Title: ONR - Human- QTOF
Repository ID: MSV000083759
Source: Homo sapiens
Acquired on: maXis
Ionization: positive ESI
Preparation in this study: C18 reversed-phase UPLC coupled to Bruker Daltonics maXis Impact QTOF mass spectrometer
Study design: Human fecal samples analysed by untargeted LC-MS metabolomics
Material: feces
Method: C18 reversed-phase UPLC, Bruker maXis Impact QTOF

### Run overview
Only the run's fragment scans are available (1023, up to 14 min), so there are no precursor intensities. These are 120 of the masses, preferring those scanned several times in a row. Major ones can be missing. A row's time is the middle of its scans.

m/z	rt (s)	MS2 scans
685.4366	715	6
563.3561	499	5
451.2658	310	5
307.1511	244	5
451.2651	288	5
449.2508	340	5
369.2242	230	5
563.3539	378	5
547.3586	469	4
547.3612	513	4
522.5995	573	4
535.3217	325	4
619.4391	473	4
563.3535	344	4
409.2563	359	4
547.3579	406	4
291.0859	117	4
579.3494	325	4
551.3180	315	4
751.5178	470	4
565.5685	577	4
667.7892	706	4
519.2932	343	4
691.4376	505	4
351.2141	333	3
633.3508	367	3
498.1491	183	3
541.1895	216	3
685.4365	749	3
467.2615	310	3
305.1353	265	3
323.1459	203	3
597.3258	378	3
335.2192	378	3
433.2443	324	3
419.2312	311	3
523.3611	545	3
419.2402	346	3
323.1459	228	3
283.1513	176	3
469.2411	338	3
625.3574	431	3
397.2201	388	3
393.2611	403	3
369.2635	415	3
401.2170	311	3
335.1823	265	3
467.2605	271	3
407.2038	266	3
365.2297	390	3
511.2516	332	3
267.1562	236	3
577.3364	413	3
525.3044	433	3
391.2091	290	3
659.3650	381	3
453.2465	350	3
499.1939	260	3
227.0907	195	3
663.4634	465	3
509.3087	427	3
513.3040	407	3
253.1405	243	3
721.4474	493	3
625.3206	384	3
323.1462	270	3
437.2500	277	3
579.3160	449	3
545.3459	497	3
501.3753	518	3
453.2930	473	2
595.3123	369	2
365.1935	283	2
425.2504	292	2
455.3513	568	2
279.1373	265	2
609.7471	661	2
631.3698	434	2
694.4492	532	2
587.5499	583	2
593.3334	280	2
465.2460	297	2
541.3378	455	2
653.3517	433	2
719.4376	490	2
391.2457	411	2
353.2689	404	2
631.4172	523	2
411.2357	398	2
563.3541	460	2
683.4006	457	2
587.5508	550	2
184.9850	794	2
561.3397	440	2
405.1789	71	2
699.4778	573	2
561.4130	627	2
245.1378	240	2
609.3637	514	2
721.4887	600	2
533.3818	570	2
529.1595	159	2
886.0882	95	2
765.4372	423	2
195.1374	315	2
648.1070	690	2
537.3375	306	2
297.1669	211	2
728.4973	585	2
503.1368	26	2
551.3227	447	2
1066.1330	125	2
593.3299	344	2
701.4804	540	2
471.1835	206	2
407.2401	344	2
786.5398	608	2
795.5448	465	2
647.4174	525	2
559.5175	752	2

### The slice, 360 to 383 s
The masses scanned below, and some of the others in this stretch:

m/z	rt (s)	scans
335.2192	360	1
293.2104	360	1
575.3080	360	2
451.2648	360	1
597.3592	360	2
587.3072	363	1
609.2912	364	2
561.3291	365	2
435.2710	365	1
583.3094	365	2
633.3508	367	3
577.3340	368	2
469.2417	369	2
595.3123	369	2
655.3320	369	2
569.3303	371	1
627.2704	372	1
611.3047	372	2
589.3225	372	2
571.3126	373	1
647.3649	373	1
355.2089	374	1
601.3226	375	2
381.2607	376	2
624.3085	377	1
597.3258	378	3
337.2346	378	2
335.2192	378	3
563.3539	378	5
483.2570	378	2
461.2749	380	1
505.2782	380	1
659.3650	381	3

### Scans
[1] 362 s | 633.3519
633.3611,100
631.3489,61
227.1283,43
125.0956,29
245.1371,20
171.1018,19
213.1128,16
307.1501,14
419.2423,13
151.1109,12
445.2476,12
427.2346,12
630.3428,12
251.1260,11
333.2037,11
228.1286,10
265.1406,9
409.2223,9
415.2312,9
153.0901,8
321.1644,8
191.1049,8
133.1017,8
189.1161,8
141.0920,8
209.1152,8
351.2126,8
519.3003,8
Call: Small ions: 171.1018 C9H15O3+, 133.1017 C10H13+. No confident formula. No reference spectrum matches.

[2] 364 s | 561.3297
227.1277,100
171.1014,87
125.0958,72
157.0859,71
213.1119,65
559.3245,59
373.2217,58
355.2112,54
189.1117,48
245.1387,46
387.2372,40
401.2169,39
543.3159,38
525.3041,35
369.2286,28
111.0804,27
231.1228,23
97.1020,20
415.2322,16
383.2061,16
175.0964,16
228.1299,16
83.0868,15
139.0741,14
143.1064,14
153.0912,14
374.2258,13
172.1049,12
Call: Ion formula probably C28H49O11+.
Peaks: 543.3159: C28H47O10+ (H2O lost); 525.3041: C28H45O9+ (2 H2O lost); 415.2322: C21H35O8+ (C7H14O3 lost); 401.2169: C20H33O8+ (C8H16O3 lost); 387.2372: C20H35O7+ (C8H14O4 lost); 383.2061: C20H31O7+ (C8H18O4 lost); 373.2217: C19H33O7+ (C9H16O4 lost); 355.2112: C19H31O6+; 245.1387: C12H21O5+; 231.1228: C11H19O5+; 227.1277: C12H19O4+; 213.1119: C11H17O4+; 189.1117: C9H17O4+; 175.0964: C8H15O4+; 171.1014: C9H15O3+; 157.0859: C8H13O3+; 153.0912: C9H13O2+; 143.1064: C8H15O2+; 139.0741: C8H11O2+; 125.0958: C8H13O+; 111.0804: C7H11O+; 97.1020: C7H13+

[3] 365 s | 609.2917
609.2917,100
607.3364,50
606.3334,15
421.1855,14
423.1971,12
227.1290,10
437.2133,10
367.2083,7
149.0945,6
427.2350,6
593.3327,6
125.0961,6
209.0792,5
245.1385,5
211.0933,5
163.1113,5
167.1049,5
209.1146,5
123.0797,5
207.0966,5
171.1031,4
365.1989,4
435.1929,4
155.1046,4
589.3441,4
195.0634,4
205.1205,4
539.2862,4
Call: Small ions: 163.1113 C11H15O+, 125.0961 C8H13O+. No confident formula. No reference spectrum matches.

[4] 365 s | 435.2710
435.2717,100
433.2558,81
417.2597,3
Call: Tentative formulas, best first: C23H40NaO6+, score 0.12. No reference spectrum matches.

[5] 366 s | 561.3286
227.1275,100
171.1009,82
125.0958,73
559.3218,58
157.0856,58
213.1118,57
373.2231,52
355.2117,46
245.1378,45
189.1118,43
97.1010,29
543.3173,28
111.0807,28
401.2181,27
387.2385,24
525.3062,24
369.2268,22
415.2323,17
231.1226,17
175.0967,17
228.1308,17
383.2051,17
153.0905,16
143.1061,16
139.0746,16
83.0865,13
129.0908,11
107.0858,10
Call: Ion formula probably C28H49O11+.
Peaks: 543.3173: C28H47O10+ (H2O lost); 525.3062: C28H45O9+ (2 H2O lost); 415.2323: C21H35O8+ (C7H14O3 lost); 401.2181: C20H33O8+ (C8H16O3 lost); 387.2385: C20H35O7+ (C8H14O4 lost); 383.2051: C20H31O7+ (C8H18O4 lost); 373.2231: C19H33O7+ (C9H16O4 lost); 369.2268: C20H33O6+ (C8H16O5 lost); 355.2117: C19H31O6+; 245.1378: C12H21O5+; 231.1226: C11H19O5+; 227.1275: C12H19O4+; 213.1118: C11H17O4+; 189.1118: C9H17O4+; 175.0967: C8H15O4+; 171.1009: C9H15O3+; 157.0856: C8H13O3+; 153.0905: C9H13O2+; 143.1061: C8H15O2+; 139.0746: C8H11O2+; 129.0908: C7H13O2+; 125.0958: C8H13O+; 111.0807: C7H11O+; 107.0858: C8H11+; 97.1010: C7H13+

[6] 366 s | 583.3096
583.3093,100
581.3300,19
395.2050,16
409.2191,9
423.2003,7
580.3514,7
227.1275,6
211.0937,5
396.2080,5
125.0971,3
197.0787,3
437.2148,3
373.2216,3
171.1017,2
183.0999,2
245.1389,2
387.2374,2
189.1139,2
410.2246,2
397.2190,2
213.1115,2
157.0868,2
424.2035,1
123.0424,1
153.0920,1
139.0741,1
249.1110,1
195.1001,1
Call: Ion formula probably C28H48NaO11+. This ion alone may not settle the call. (p = 0.71).
Peaks: 583.3093: precursor; 437.2148: C21H34NaO8+ (C7H14O3 lost); 409.2191: C20H34NaO7+ (C8H14O4 lost); 397.2190: C19H34NaO7+ (C9H14O4 lost); 387.2374: C20H35O7+ (C8H13NaO4 lost); 373.2216: C19H33O7+; 249.1110: C14H17O4+; 245.1389: C12H21O5+; 227.1275: C12H19O4+; 213.1115: C11H17O4+; 211.0937: C9H16NaO4+; 197.0787: C8H14NaO4+; 171.1017: C9H15O3+; 139.0741: C8H11O2+; 123.0424: C5H8NaO2+

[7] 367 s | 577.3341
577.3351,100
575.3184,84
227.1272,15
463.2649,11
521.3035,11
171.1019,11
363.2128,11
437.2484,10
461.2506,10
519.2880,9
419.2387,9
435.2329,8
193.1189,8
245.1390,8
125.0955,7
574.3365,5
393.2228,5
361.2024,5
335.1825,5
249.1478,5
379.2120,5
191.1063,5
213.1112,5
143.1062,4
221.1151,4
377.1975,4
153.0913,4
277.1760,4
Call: Ion formula probably C30H50NaO9+. This ion alone may not settle the call.

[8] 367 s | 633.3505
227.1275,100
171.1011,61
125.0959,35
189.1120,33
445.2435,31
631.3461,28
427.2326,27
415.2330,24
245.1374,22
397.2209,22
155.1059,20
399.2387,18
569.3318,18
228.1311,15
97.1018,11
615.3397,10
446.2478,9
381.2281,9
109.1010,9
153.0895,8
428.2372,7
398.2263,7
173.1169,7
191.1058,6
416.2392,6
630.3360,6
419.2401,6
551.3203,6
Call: Ion formula probably C31H53O13+.
Peaks: 569.3318: C30H49O10+ (CH2O2 + H2O lost); 551.3203: C30H47O9+; 445.2435: C22H37O9+ (C9H16O4 lost); 427.2326: C22H35O8+; 415.2330: C21H35O8+; 399.2387: C21H35O7+; 397.2209: C21H33O7+; 381.2281: C21H33O6+; 245.1374: C12H21O5+; 227.1275: C12H19O4+; 191.1058: C12H15O2+; 189.1120: C9H17O4+; 173.1169: C9H17O3+; 171.1011: C9H15O3+; 155.1059: C9H15O2+; 125.0959: C8H13O+; 109.1010: C8H13+; 97.1018: C7H13+

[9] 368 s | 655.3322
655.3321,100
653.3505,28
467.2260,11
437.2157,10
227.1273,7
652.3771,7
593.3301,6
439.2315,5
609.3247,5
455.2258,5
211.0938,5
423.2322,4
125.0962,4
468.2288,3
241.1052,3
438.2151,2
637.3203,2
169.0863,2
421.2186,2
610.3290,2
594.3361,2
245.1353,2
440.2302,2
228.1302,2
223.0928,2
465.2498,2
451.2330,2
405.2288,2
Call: Ion formula probably C31H52NaO13+. (p = 0.56).
Peaks: 655.3321: precursor; 637.3203: C31H50NaO12+ (H2O lost); 609.3247: C30H50NaO11+ (CH2O2 lost); 593.3301: C30H50NaO10+ (CH2O3 lost); 451.2330: C24H35O8+; 421.2186: C21H34NaO7+; 245.1353: C10H22NaO5+; 241.1052: C10H18NaO5+; 227.1273: C12H19O4+; 223.0928: C10H16NaO4+; 211.0938: C9H16NaO4+; 169.0863: C9H13O3+; 125.0962: C8H13O+

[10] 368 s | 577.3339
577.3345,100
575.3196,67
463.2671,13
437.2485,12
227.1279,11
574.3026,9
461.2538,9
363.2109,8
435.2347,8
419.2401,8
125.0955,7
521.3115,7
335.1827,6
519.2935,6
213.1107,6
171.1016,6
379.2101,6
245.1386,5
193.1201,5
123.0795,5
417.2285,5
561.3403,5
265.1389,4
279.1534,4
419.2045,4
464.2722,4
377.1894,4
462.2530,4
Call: Small ions: 171.1016 C9H15O3+. No confident formula. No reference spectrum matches.

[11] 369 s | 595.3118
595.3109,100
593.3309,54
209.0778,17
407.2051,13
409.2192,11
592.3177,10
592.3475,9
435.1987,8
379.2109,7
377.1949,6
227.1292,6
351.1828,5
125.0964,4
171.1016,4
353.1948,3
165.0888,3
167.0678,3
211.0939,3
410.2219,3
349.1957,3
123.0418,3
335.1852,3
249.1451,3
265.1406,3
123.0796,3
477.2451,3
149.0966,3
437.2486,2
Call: Small ions: 171.1016 C9H15O3+, 125.0964 C8H13O+. No confident formula. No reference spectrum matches.

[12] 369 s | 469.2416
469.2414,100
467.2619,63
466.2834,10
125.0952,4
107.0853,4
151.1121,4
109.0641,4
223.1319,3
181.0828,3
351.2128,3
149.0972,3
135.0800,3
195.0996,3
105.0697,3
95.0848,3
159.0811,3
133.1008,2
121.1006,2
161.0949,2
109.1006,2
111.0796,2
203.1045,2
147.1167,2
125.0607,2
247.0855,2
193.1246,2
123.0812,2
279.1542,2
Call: Small ions: 151.1121 C10H15O+, 107.0853 C8H11+. No confident formula. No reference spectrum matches.

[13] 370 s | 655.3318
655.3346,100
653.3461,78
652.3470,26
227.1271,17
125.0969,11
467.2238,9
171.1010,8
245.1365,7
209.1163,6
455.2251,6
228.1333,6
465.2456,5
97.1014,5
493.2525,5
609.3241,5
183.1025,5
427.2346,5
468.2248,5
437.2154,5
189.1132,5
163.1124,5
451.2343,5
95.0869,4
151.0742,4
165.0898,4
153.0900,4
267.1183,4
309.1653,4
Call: Small ions: 97.1014 C7H13+. No confident formula. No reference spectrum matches.

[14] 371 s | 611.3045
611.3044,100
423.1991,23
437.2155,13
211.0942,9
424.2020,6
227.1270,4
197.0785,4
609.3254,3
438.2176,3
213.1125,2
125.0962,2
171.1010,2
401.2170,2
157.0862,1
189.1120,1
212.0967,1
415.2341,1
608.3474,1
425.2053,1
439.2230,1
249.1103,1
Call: Ion formula probably C29H48NaO12+.
Peaks: 611.3044: precursor; 401.2170: C20H33O8+; 227.1270: C12H19O4+; 213.1125: C11H17O4+; 211.0942: C9H16NaO4+; 197.0785: C8H14NaO4+; 189.1120: C9H17O4+; 171.1010: C9H15O3+; 157.0862: C8H13O3+; 125.0962: C8H13O+

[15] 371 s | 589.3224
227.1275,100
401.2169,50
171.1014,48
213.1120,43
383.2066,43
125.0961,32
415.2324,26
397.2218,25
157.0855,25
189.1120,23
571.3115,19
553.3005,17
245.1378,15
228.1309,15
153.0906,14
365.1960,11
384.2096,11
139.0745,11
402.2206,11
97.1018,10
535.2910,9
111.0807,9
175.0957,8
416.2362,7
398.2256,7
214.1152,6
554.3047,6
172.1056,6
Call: Ion formula probably C29H49O12+.
Peaks: 571.3115: C29H47O11+ (H2O lost); 553.3005: C29H45O10+ (2 H2O lost); 535.2910: C29H43O9+ (3 H2O lost); 415.2324: C21H35O8+ (C8H14O4 lost); 401.2169: C20H33O8+ (C9H16O4 lost); 397.2218: C21H33O7+ (C8H16O5 lost); 383.2066: C20H31O7+; 365.1960: C20H29O6+; 245.1378: C12H21O5+; 227.1275: C12H19O4+; 213.1120: C11H17O4+; 189.1120: C9H17O4+; 175.0957: C8H15O4+; 171.1014: C9H15O3+; 157.0855: C8H13O3+; 153.0906: C9H13O2+; 139.0745: C8H11O2+; 125.0961: C8H13O+; 111.0807: C7H11O+; 97.1018: C7H13+

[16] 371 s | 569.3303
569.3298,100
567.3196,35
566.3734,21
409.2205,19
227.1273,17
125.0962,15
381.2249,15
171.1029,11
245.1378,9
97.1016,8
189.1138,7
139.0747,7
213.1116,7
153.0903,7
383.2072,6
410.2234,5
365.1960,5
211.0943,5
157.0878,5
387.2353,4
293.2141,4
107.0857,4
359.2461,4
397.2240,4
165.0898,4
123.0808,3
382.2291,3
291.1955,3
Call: Ion C28H50NaO10+, likely [M+Na]+ of C28H50O10; structure open. (p = 0.73).
Peaks: 569.3298: precursor; 409.2205: C20H34NaO7+ (C8H16O3 lost); 383.2072: C20H31O7+; 291.1955: C18H27O3+; 245.1378: C12H21O5+; 227.1273: C12H19O4+; 213.1116: C11H17O4+; 211.0943: C9H16NaO4+; 165.0898: C10H13O2+; 153.0903: C9H13O2+; 139.0747: C8H11O2+; 125.0962: C8H13O+; 123.0808: C8H11O+; 107.0857: C8H11+; 97.1016: C7H13+

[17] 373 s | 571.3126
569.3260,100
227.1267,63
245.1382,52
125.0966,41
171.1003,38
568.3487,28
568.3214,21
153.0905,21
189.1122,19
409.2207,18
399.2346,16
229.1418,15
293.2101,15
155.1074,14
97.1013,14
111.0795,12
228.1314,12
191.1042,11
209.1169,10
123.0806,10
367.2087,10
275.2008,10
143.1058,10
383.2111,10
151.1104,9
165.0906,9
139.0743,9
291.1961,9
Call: Ion formula probably C29H47O11+. This ion alone may not settle the call. (p = 0.72).
Peaks: 409.2207: C22H33O7+ (C7H14O4 lost); 293.2101: C18H29O3+; 291.1961: C18H27O3+; 275.2008: C18H27O2+; 245.1382: C12H21O5+; 227.1267: C12H19O4+; 209.1169: C12H17O3+; 189.1122: C9H17O4+; 171.1003: C9H15O3+; 165.0906: C10H13O2+; 153.0905: C9H13O2+; 143.1058: C8H15O2+; 139.0743: C8H11O2+; 125.0966: C8H13O+; 123.0806: C8H11O+; 111.0795: C7H11O+; 97.1013: C7H13+

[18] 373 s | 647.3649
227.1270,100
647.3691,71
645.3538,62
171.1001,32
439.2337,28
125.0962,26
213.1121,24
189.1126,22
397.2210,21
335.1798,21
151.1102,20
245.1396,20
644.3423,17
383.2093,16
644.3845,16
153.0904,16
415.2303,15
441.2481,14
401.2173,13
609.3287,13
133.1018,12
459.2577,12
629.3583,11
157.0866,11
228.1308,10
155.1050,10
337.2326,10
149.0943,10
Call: Small ions: 125.0962 C8H13O+. No confident formula. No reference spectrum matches.

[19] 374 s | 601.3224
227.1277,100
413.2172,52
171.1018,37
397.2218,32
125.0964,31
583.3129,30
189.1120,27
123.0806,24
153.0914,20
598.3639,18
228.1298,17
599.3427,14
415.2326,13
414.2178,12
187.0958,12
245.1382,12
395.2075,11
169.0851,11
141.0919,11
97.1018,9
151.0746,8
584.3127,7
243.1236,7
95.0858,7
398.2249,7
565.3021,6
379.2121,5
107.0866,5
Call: Ion formula probably C30H49O12+. (p = 0.58).
Peaks: 583.3129: C30H47O11+ (H2O lost); 565.3021: C30H45O10+ (2 H2O lost); 415.2326: C21H35O8+ (C9H14O4 lost); 413.2172: C21H33O8+ (C9H16O4 lost); 397.2218: C21H33O7+; 395.2075: C21H31O7+; 379.2121: C21H31O6+; 245.1382: C12H21O5+; 227.1277: C12H19O4+; 189.1120: C9H17O4+; 187.0958: C9H15O4+; 171.1018: C9H15O3+; 169.0851: C9H13O3+; 153.0914: C9H13O2+; 151.0746: C9H11O2+; 125.0964: C8H13O+; 123.0806: C8H11O+; 97.1018: C7H13+; 95.0858: C7H11+

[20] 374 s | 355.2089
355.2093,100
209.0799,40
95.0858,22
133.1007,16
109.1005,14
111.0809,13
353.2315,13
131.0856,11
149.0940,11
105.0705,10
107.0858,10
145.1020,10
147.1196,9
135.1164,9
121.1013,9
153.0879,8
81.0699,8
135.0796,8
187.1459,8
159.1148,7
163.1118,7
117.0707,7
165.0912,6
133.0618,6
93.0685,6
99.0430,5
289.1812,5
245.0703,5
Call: Small ions: 163.1118 C11H15O+, 135.1164 C10H15+, 133.1007 C10H13+, 131.0856 C10H11+, 121.1013 C9H13+, 111.0809 C7H11O+, 109.1005 C8H13+, 107.0858 C8H11+, 95.0858 C7H11+, 81.0699 C6H9+. No confident formula. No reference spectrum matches.

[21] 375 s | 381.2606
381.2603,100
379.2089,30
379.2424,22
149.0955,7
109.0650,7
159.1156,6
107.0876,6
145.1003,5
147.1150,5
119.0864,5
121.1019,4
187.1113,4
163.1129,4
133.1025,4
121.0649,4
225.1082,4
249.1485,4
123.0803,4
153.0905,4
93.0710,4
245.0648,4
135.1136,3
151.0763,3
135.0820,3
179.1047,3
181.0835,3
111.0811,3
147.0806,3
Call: Small ions: 145.1003 C11H13+, 123.0803 C8H11O+, 121.0649 C8H9O+, 109.0650 C7H9O+. No confident formula. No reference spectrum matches.

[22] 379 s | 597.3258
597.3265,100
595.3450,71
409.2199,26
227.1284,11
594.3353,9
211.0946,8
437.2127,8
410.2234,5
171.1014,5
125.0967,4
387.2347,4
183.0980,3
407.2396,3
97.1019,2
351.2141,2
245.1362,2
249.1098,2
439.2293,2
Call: Ion formula C29H50NaO11+; adduct and structure open.

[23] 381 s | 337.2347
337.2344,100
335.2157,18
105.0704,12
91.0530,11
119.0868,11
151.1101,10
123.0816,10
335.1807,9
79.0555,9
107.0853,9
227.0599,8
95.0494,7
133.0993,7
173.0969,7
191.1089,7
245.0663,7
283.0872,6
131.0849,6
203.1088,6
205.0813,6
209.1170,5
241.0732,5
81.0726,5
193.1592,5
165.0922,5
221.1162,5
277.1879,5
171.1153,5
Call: Ion formula C18H34NaO4+; adduct and structure open. A better scan would help confirm this.

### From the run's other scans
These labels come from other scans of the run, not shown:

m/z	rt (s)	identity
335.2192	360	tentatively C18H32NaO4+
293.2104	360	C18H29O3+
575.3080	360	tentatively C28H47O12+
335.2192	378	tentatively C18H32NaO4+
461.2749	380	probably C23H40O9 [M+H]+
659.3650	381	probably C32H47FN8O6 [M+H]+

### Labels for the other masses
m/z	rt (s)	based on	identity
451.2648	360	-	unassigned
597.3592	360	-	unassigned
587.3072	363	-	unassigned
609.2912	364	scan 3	unassigned
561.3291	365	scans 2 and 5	tentatively C28H49O11+
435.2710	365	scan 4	unassigned
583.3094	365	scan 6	tentatively C28H48NaO11+
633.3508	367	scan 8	tentatively C31H53O13+
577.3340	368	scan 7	tentatively C30H50NaO9+
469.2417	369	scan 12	unassigned
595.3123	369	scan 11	unassigned
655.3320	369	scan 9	tentatively C31H52NaO13+
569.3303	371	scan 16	probably C28H50O10 [M+Na]+
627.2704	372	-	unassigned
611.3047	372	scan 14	tentatively C29H48NaO12+
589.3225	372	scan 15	tentatively C29H49O12+
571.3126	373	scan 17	tentatively C29H47O11+
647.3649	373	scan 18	unassigned
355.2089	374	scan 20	unassigned
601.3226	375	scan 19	tentatively C30H49O12+
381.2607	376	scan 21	unassigned
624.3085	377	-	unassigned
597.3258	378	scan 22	probably C29H50NaO11+
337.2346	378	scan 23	probably C18H34NaO4+
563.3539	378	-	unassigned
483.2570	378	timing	probably [M+Na]+ of the molecule that gives 461.2749 (C23H40O9)
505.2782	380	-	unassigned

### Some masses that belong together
- At 380 s, 2 masses probably come from one molecule, C23H40O9: 461.2749 [M+H]+ and 483.2570 [M+Na]+.